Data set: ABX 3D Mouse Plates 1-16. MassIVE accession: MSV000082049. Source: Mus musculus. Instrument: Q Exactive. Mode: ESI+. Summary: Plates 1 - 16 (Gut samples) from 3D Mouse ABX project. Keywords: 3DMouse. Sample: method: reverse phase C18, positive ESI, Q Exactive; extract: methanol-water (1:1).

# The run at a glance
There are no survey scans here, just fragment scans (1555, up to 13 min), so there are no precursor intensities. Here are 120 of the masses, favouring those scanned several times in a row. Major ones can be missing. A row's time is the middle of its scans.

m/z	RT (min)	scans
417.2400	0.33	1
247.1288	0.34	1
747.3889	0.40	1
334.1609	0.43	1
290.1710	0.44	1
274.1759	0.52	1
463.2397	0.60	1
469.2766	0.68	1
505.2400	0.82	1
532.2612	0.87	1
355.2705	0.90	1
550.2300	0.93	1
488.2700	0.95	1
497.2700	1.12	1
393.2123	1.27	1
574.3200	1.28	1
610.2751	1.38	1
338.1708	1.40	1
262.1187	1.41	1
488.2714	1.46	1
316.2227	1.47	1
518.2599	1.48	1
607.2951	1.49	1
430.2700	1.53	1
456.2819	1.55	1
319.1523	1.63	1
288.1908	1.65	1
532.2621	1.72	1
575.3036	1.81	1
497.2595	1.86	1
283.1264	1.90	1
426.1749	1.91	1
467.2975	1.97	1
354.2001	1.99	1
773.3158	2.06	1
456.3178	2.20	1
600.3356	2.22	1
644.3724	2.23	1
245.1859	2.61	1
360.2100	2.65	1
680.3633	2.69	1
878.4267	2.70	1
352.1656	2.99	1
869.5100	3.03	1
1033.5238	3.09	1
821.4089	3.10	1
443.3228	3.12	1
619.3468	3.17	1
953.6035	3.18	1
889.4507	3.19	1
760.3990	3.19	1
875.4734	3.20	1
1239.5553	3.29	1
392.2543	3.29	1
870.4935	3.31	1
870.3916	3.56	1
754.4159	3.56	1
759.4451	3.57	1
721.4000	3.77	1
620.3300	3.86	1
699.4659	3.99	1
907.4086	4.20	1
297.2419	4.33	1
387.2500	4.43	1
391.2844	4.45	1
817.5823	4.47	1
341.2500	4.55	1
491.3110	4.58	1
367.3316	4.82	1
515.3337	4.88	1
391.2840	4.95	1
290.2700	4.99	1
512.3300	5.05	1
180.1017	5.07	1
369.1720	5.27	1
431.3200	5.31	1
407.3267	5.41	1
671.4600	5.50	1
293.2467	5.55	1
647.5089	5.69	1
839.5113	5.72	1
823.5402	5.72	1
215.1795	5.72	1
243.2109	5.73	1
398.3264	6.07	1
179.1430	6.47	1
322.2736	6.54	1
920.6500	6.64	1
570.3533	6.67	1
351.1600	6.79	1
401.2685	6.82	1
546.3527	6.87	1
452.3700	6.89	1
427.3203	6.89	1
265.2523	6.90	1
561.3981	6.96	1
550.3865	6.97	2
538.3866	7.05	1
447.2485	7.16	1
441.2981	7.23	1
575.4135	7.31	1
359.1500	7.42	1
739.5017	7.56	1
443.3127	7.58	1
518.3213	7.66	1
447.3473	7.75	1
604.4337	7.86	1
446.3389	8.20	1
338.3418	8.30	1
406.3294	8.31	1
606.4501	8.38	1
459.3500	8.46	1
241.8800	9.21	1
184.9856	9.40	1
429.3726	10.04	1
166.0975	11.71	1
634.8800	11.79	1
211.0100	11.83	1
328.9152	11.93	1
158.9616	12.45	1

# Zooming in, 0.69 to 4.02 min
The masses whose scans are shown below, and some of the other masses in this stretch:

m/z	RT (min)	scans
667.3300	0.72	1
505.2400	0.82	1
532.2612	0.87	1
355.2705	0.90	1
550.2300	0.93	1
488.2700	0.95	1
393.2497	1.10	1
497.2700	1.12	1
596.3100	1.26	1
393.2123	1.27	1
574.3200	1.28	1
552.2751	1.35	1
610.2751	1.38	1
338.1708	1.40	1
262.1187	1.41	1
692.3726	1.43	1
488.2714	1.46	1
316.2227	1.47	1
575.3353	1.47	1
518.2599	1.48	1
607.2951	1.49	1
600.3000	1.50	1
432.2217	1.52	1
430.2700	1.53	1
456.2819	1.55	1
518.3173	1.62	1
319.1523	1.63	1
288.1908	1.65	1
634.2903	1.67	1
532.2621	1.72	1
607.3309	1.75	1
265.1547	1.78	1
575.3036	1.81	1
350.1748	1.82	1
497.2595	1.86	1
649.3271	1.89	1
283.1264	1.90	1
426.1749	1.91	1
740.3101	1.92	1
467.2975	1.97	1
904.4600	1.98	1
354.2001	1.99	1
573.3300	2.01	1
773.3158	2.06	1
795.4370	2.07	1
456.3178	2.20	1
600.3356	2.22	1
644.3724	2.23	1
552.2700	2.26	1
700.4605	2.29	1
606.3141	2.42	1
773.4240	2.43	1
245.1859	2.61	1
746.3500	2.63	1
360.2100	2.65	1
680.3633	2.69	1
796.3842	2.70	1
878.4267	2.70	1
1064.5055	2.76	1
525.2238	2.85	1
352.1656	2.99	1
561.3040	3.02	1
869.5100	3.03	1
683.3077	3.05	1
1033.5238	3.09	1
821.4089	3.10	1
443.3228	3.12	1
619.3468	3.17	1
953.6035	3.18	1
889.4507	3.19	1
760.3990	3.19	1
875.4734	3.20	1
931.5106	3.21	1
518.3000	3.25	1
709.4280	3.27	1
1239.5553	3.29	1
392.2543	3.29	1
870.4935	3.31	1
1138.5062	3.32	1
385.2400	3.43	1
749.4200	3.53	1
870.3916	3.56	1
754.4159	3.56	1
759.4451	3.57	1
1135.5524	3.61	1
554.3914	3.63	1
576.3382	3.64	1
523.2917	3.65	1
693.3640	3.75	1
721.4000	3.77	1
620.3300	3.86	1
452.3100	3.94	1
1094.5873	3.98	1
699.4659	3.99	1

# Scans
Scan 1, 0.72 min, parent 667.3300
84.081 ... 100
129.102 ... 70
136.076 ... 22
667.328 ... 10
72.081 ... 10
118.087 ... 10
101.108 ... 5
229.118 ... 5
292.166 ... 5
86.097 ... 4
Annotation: Formula candidates: C30H47N6O11+ 0.09. Low-mass fragments fit 136.076 C8H10NO+, 118.087 C5H12NO2+, 101.108 C5H13N2+, 84.081 C5H10N+, 72.081 C4H10N+.

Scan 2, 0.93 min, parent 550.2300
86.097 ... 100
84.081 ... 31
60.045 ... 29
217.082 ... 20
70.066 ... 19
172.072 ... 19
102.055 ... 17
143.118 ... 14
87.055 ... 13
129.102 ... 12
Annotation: Low-mass fragments fit 172.072 C6H10N3O3+, 143.118 C7H15N2O+, 102.055 C4H8NO2+, 87.055 C3H7N2O+, 86.097 C5H12N+, 84.081 C5H10N+, 70.066 C4H8N+, 60.045 C2H6NO+.

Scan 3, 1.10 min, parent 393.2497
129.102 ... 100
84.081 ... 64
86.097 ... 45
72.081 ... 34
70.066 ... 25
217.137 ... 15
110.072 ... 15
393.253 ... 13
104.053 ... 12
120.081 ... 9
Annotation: [M+H]+ of C20H32N4O4; probably Val-Lys-Phe, CC(C)C(N)C(=O)NC(CCCCN)C(=O)NC(Cc1ccccc1)C(=O)O or a near isomer. Estimated probability 0.72. Likely class: Polypeptides.
Peak assignments: 70.066: C4H8N+ | 72.081: C4H10N+ | 84.081: C5H10N+ | 86.097: C5H12N+ | 110.072: C5H8N3+ | 120.081: C8H10N+ | 393.253: C20H33N4O4+ precursor

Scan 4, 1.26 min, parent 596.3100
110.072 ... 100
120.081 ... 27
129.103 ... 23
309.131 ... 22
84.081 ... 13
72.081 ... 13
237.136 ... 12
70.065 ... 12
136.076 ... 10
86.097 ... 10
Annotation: Low-mass fragments fit 136.076 C8H10NO+, 120.081 C8H10N+, 110.072 C5H8N3+, 86.097 C5H12N+, 84.081 C5H10N+, 72.081 C4H10N+, 70.065 C4H8N+.

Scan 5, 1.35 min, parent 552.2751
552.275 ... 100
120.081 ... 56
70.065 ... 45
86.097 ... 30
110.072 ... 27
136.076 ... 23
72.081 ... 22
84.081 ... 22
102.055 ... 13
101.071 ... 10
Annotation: Low-mass fragments fit 136.076 C8H10NO+, 120.081 C8H10N+, 110.072 C5H8N3+, 102.055 C4H8NO2+, 101.071 C4H9N2O+, 86.097 C5H12N+, 84.081 C5H10N+, 72.081 C4H10N+, 70.065 C4H8N+.

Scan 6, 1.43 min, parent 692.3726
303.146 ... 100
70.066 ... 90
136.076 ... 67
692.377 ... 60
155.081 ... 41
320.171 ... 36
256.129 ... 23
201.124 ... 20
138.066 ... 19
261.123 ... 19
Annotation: Ion C31H50N9O9+, likely [M+H]+ of C31H49N9O9; structure open. Estimated probability 0.88.
Peak assignments: 70.066: C4H8N+ | 136.076: C8H10NO+ | 138.066: C6H8N3O+ | 155.081: C7H11N2O2+ | 201.124: C9H17N2O3+ | 256.129: C11H18N3O4+ | 261.123: C14H17N2O3+ | 303.146: C15H19N4O3+ | 692.377: C31H50N9O9+ precursor
Candidates for C31H49N9O9 [M+H]+, with the chance of each: CC(C)C(NC(=O)C(NC(=O)CNC(=O)C1CCCN1C(=O)C(CCCNC(=N)N)NC(=O)C(N)Cc1ccc(O)cc1)C(C)O)C(=O)O (in silico) (0.14) | other (0.86)

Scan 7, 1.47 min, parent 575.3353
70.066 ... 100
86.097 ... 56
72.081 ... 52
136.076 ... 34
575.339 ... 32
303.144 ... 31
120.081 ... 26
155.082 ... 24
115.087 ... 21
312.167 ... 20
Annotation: Low-mass fragments fit 136.076 C8H10NO+, 120.081 C8H10N+, 115.087 C5H11N2O+, 86.097 C5H12N+, 72.081 C4H10N+, 70.066 C4H8N+.

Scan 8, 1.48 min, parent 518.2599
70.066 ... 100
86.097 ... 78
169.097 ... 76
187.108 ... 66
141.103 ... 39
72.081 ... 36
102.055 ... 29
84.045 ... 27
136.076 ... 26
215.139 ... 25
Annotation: Low-mass fragments fit 169.097 C8H13N2O2+, 141.103 C7H13N2O+, 136.076 C8H10NO+, 102.055 C4H8NO2+, 86.097 C5H12N+, 84.045 C4H6NO+, 72.081 C4H10N+, 70.066 C4H8N+.

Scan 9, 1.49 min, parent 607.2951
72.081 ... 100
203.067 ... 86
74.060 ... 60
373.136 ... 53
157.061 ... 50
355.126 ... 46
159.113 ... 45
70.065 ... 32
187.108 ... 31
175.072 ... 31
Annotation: Low-mass fragments fit 159.113 C7H15N2O2+, 157.061 C6H9N2O3+, 74.060 C3H8NO+, 72.081 C4H10N+, 70.065 C4H8N+.

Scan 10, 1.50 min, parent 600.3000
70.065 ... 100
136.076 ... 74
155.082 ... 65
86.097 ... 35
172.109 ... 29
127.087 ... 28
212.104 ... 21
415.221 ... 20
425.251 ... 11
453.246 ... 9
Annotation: Low-mass fragments fit 155.082 C7H11N2O2+, 136.076 C8H10NO+, 127.087 C6H11N2O+, 86.097 C5H12N+, 70.065 C4H8N+.

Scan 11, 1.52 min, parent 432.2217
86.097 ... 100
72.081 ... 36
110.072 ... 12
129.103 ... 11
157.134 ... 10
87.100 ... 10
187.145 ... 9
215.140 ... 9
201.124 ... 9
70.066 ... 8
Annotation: Low-mass fragments fit 157.134 C8H17N2O+, 110.072 C5H8N3+, 86.097 C5H12N+, 72.081 C4H10N+, 70.066 C4H8N+.

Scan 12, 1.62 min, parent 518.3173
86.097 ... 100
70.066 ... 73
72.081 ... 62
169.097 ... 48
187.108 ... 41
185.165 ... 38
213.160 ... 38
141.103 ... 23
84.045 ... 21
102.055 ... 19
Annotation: Ion formula probably C23H44N5O8+. Estimated probability 0.52.
Peak assignments: 70.066: C4H8N+ | 72.081: C4H10N+ | 84.045: C4H6NO+ | 86.097: C5H12N+ | 102.055: C4H8NO2+ | 141.103: C7H13N2O+ | 169.097: C8H13N2O2+ | 185.165: C10H21N2O+ | 187.108: C8H15N2O3+ | 213.160: C11H21N2O2+

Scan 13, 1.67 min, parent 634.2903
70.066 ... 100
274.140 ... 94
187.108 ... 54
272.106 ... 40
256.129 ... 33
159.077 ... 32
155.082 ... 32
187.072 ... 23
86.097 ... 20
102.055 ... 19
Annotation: Formula candidates: C30H44N5O8S+ 0.08. Low-mass fragments fit 159.077 C6H11N2O3+, 155.082 C7H11N2O2+, 102.055 C4H8NO2+, 86.097 C5H12N+, 70.066 C4H8N+.

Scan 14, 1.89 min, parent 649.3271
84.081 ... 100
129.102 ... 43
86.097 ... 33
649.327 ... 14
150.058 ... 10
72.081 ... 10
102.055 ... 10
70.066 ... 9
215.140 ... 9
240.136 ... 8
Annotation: Low-mass fragments fit 102.055 C4H8NO2+, 86.097 C5H12N+, 84.081 C5H10N+, 72.081 C4H10N+, 70.066 C4H8N+.

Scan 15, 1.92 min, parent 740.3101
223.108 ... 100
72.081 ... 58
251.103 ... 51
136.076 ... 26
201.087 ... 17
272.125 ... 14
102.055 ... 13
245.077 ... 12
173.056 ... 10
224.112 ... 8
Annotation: Low-mass fragments fit 173.056 C6H9N2O4+, 136.076 C8H10NO+, 102.055 C4H8NO2+, 72.081 C4H10N+.

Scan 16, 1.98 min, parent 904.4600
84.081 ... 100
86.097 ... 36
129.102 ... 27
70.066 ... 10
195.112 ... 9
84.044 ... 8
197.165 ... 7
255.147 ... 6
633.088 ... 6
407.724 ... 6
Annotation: Low-mass fragments fit 86.097 C5H12N+, 84.081 C5H10N+, 84.044 C4H6NO+, 70.066 C4H8N+.

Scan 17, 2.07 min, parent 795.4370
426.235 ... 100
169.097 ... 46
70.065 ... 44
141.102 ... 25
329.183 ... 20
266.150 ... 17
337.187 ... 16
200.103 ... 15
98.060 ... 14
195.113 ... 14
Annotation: Low-mass fragments fit 169.097 C8H13N2O2+, 141.102 C7H13N2O+, 98.060 C5H8NO+, 70.065 C4H8N+.

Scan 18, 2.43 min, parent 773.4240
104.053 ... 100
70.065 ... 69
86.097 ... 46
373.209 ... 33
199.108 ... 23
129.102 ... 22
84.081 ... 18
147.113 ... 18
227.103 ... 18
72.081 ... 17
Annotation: Low-mass fragments fit 147.113 C6H15N2O2+, 86.097 C5H12N+, 84.081 C5H10N+, 72.081 C4H10N+, 70.065 C4H8N+.

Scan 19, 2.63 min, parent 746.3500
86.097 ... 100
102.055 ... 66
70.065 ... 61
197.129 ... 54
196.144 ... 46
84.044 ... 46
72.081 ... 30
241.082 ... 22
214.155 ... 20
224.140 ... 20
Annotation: Formula candidates: C37H52N3O13+ 0.10. Low-mass fragments fit 102.055 C4H8NO2+, 86.097 C5H12N+, 84.044 C4H6NO+, 72.081 C4H10N+, 70.065 C4H8N+.

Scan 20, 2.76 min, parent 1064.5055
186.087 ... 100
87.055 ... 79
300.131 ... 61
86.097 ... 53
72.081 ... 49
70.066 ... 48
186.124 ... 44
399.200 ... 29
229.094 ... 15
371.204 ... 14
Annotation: Low-mass fragments fit 87.055 C3H7N2O+, 86.097 C5H12N+, 72.081 C4H10N+, 70.066 C4H8N+.

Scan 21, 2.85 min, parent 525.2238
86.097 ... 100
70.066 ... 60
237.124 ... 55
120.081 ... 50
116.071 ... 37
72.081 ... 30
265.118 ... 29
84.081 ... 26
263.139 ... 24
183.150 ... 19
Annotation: Formula candidates: C28H33N2O8+ 0.19. Low-mass fragments fit 120.081 C8H10N+, 116.071 C5H10NO2+, 86.097 C5H12N+, 84.081 C5H10N+, 72.081 C4H10N+, 70.066 C4H8N+.

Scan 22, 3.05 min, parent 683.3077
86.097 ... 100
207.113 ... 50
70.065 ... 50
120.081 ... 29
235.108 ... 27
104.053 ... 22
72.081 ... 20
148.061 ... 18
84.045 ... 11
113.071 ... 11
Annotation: Ion C30H47N6O10S+, likely [M+H]+ of C30H46N6O10S; structure open. A better scan would help confirm this. Estimated probability 0.89.
Peak assignments: 70.065: C4H8N+ | 72.081: C4H10N+ | 84.045: C4H6NO+ | 86.097: C5H12N+ | 104.053: C4H10NS+ | 113.071: C5H9N2O+ | 120.081: C8H10N+ | 148.061: C5H10NO4+ | 207.113: C11H15N2O2+ | 235.108: C12H15N2O3+
Candidates for C30H46N6O10S [M+H]+, with the chance of each: CSCCC(NC(=O)CNC(=O)C(Cc1ccccc1)NC(=O)C(N)CC(C)C)C(=O)NC(CCC(=O)O)C(=O)NC(CO)C(=O)O (in silico) (0.10) | other (0.90)

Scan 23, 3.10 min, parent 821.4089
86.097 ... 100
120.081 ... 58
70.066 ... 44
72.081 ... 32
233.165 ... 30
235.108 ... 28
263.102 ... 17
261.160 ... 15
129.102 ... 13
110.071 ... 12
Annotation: Low-mass fragments fit 120.081 C8H10N+, 110.071 C5H8N3+, 86.097 C5H12N+, 72.081 C4H10N+, 70.066 C4H8N+.

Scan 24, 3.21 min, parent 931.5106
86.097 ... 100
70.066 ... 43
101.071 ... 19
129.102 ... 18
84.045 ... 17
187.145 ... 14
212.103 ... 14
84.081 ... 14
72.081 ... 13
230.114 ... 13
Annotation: Low-mass fragments fit 101.071 C4H9N2O+, 86.097 C5H12N+, 84.081 C5H10N+, 84.045 C4H6NO+, 72.081 C4H10N+, 70.066 C4H8N+.

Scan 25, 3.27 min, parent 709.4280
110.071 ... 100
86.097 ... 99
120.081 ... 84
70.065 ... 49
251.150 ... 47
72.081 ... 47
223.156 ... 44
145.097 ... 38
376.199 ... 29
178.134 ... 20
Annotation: Low-mass fragments fit 145.097 C6H13N2O2+, 120.081 C8H10N+, 110.071 C5H8N3+, 86.097 C5H12N+, 72.081 C4H10N+, 70.065 C4H8N+.

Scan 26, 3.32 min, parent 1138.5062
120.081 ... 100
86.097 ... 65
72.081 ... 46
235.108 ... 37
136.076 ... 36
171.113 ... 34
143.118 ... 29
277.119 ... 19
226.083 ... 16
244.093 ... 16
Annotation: Low-mass fragments fit 171.113 C8H15N2O2+, 143.118 C7H15N2O+, 136.076 C8H10NO+, 120.081 C8H10N+, 86.097 C5H12N+, 72.081 C4H10N+.

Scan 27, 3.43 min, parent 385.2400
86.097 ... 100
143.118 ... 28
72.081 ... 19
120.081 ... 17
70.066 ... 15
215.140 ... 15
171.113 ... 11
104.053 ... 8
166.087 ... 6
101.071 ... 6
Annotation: Low-mass fragments fit 171.113 C8H15N2O2+, 143.118 C7H15N2O+, 120.081 C8H10N+, 101.071 C4H9N2O+, 86.097 C5H12N+, 72.081 C4H10N+, 70.066 C4H8N+.

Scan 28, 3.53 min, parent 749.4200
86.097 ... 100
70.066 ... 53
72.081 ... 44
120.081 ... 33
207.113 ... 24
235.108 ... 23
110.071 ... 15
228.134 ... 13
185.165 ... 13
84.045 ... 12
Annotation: Low-mass fragments fit 120.081 C8H10N+, 110.071 C5H8N3+, 86.097 C5H12N+, 84.045 C4H6NO+, 72.081 C4H10N+, 70.066 C4H8N+.

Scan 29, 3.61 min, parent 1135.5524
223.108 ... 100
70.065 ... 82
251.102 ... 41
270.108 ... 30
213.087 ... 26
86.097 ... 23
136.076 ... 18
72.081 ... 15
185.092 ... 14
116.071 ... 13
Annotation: Low-mass fragments fit 136.076 C8H10NO+, 116.071 C5H10NO2+, 86.097 C5H12N+, 72.081 C4H10N+, 70.065 C4H8N+.

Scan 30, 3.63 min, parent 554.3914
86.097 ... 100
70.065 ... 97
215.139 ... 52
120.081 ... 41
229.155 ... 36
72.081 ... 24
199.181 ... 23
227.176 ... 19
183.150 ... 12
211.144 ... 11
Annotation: Ion C28H52N5O6+, likely [M+H]+ of C28H51N5O6; structure open. Estimated probability 0.96.
Peak assignments: 70.065: C4H8N+ | 72.081: C4H10N+ | 86.097: C5H12N+ | 120.081: C8H10N+ | 183.150: C10H19N2O+ | 199.181: C11H23N2O+ | 211.144: C11H19N2O2+ | 215.139: C10H19N2O3+ | 227.176: C12H23N2O2+ | 229.155: C11H21N2O3+

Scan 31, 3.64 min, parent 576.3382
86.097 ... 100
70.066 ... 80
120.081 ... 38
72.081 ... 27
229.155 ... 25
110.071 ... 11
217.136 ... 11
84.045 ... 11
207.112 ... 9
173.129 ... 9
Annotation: The ion is C29H46N5O7+. Estimated probability 0.94.
Peak assignments: 70.066: C4H8N+ | 72.081: C4H10N+ | 84.045: C4H6NO+ | 86.097: C5H12N+ | 110.071: C5H8N3+ | 120.081: C8H10N+ | 173.129: C8H17N2O2+ | 207.112: C11H15N2O2+ | 229.155: C11H21N2O3+

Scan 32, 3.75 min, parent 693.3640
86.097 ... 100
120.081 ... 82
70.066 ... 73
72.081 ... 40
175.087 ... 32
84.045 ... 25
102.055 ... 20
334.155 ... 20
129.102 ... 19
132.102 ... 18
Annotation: Low-mass fragments fit 132.102 C6H14NO2+, 120.081 C8H10N+, 102.055 C4H8NO2+, 86.097 C5H12N+, 84.045 C4H6NO+, 72.081 C4H10N+, 70.066 C4H8N+.

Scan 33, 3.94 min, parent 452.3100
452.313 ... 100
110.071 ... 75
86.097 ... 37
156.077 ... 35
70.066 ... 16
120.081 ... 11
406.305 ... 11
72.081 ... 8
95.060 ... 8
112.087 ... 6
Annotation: Ion formula probably C24H42N3O5+. Estimated probability 0.62.
Peak assignments: 70.066: C4H8N+ | 72.081: C4H10N+ | 86.097: C5H12N+ | 95.060: C5H7N2+ | 110.071: C5H8N3+ | 112.087: C5H10N3+ | 120.081: C8H10N+ | 156.077: C6H10N3O2+ | 406.305: C23H40N3O3+ loss of CH2O2 | 452.313: C24H42N3O5+ precursor
Candidates for C24H41N3O5 [M+H]+, with the chance of each: O=C(O)CCCCCCCCCCCCCCCCC(=O)NC(Cc1cnc[nH]1)C(=O)O (in silico) (0.21) | other (0.79)

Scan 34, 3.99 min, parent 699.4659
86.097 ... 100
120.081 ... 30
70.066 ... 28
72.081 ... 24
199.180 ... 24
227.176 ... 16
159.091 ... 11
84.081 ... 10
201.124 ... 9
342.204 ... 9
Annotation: Formula candidates: C34H63N6O9+ 0.11. Low-mass fragments fit 159.091 C10H11N2+, 120.081 C8H10N+, 86.097 C5H12N+, 84.081 C5H10N+, 72.081 C4H10N+, 70.066 C4H8N+.

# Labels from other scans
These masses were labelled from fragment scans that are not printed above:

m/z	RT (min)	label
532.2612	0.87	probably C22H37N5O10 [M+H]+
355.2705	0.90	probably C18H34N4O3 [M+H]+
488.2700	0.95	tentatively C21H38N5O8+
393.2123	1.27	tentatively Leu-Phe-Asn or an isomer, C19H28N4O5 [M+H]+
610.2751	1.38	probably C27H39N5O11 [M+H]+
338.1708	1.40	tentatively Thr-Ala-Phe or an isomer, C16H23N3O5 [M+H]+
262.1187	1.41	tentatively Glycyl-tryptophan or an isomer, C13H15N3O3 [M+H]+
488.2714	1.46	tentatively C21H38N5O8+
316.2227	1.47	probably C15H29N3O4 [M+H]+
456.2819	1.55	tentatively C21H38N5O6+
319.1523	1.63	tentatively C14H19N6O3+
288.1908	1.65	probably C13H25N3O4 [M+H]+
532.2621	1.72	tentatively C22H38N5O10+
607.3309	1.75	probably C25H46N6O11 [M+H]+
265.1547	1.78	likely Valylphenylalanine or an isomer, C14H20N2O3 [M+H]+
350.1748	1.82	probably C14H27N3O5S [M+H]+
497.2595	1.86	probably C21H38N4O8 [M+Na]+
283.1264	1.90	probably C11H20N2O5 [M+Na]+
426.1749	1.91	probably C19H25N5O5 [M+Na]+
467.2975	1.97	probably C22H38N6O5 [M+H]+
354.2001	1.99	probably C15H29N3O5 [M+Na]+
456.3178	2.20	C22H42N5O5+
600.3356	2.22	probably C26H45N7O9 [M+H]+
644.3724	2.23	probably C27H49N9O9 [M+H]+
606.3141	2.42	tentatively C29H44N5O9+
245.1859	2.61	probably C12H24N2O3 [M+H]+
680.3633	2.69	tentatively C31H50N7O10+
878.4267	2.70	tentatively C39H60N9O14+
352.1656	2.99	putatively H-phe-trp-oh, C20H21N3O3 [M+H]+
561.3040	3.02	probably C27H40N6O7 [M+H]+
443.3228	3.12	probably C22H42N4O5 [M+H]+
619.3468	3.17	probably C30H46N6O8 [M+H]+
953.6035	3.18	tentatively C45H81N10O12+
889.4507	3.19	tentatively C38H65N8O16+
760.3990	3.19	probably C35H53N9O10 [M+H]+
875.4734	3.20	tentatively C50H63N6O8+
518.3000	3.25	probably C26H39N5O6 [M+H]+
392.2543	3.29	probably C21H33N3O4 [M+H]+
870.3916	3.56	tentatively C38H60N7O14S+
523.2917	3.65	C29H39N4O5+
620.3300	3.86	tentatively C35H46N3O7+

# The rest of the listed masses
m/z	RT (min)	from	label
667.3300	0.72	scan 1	unknown
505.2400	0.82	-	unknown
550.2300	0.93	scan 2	unknown
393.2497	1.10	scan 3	likely Val-Lys-Phe or an isomer, C20H32N4O4 [M+H]+
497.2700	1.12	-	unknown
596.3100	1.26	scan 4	unknown
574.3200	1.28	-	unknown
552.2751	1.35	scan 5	unknown
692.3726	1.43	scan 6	probably C31H49N9O9 [M+H]+
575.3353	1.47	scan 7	unknown
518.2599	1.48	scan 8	unknown
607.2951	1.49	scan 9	unknown
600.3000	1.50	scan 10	unknown
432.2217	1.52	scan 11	unknown
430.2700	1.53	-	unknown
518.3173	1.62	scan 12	tentatively C23H44N5O8+
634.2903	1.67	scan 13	unknown
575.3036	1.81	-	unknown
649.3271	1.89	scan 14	unknown
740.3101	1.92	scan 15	unknown
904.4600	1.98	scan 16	unknown
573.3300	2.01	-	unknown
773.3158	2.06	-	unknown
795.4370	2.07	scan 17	unknown
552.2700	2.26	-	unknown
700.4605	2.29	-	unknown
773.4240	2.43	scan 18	unknown
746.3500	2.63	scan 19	unknown
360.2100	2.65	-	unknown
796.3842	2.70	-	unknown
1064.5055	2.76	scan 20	unknown
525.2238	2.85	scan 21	unknown
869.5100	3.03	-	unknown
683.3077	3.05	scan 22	probably C30H46N6O10S [M+H]+
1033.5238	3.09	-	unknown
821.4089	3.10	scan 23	unknown
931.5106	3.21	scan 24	unknown
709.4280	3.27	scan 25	unknown
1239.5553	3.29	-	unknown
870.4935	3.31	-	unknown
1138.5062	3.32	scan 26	unknown
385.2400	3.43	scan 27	unknown
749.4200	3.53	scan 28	unknown
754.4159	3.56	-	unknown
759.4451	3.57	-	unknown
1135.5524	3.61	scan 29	unknown
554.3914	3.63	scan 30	probably C28H51N5O6 [M+H]+
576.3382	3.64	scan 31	C29H46N5O7+
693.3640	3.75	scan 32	unknown
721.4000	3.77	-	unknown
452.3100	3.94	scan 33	tentatively C24H42N3O5+
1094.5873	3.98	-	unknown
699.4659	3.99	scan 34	unknown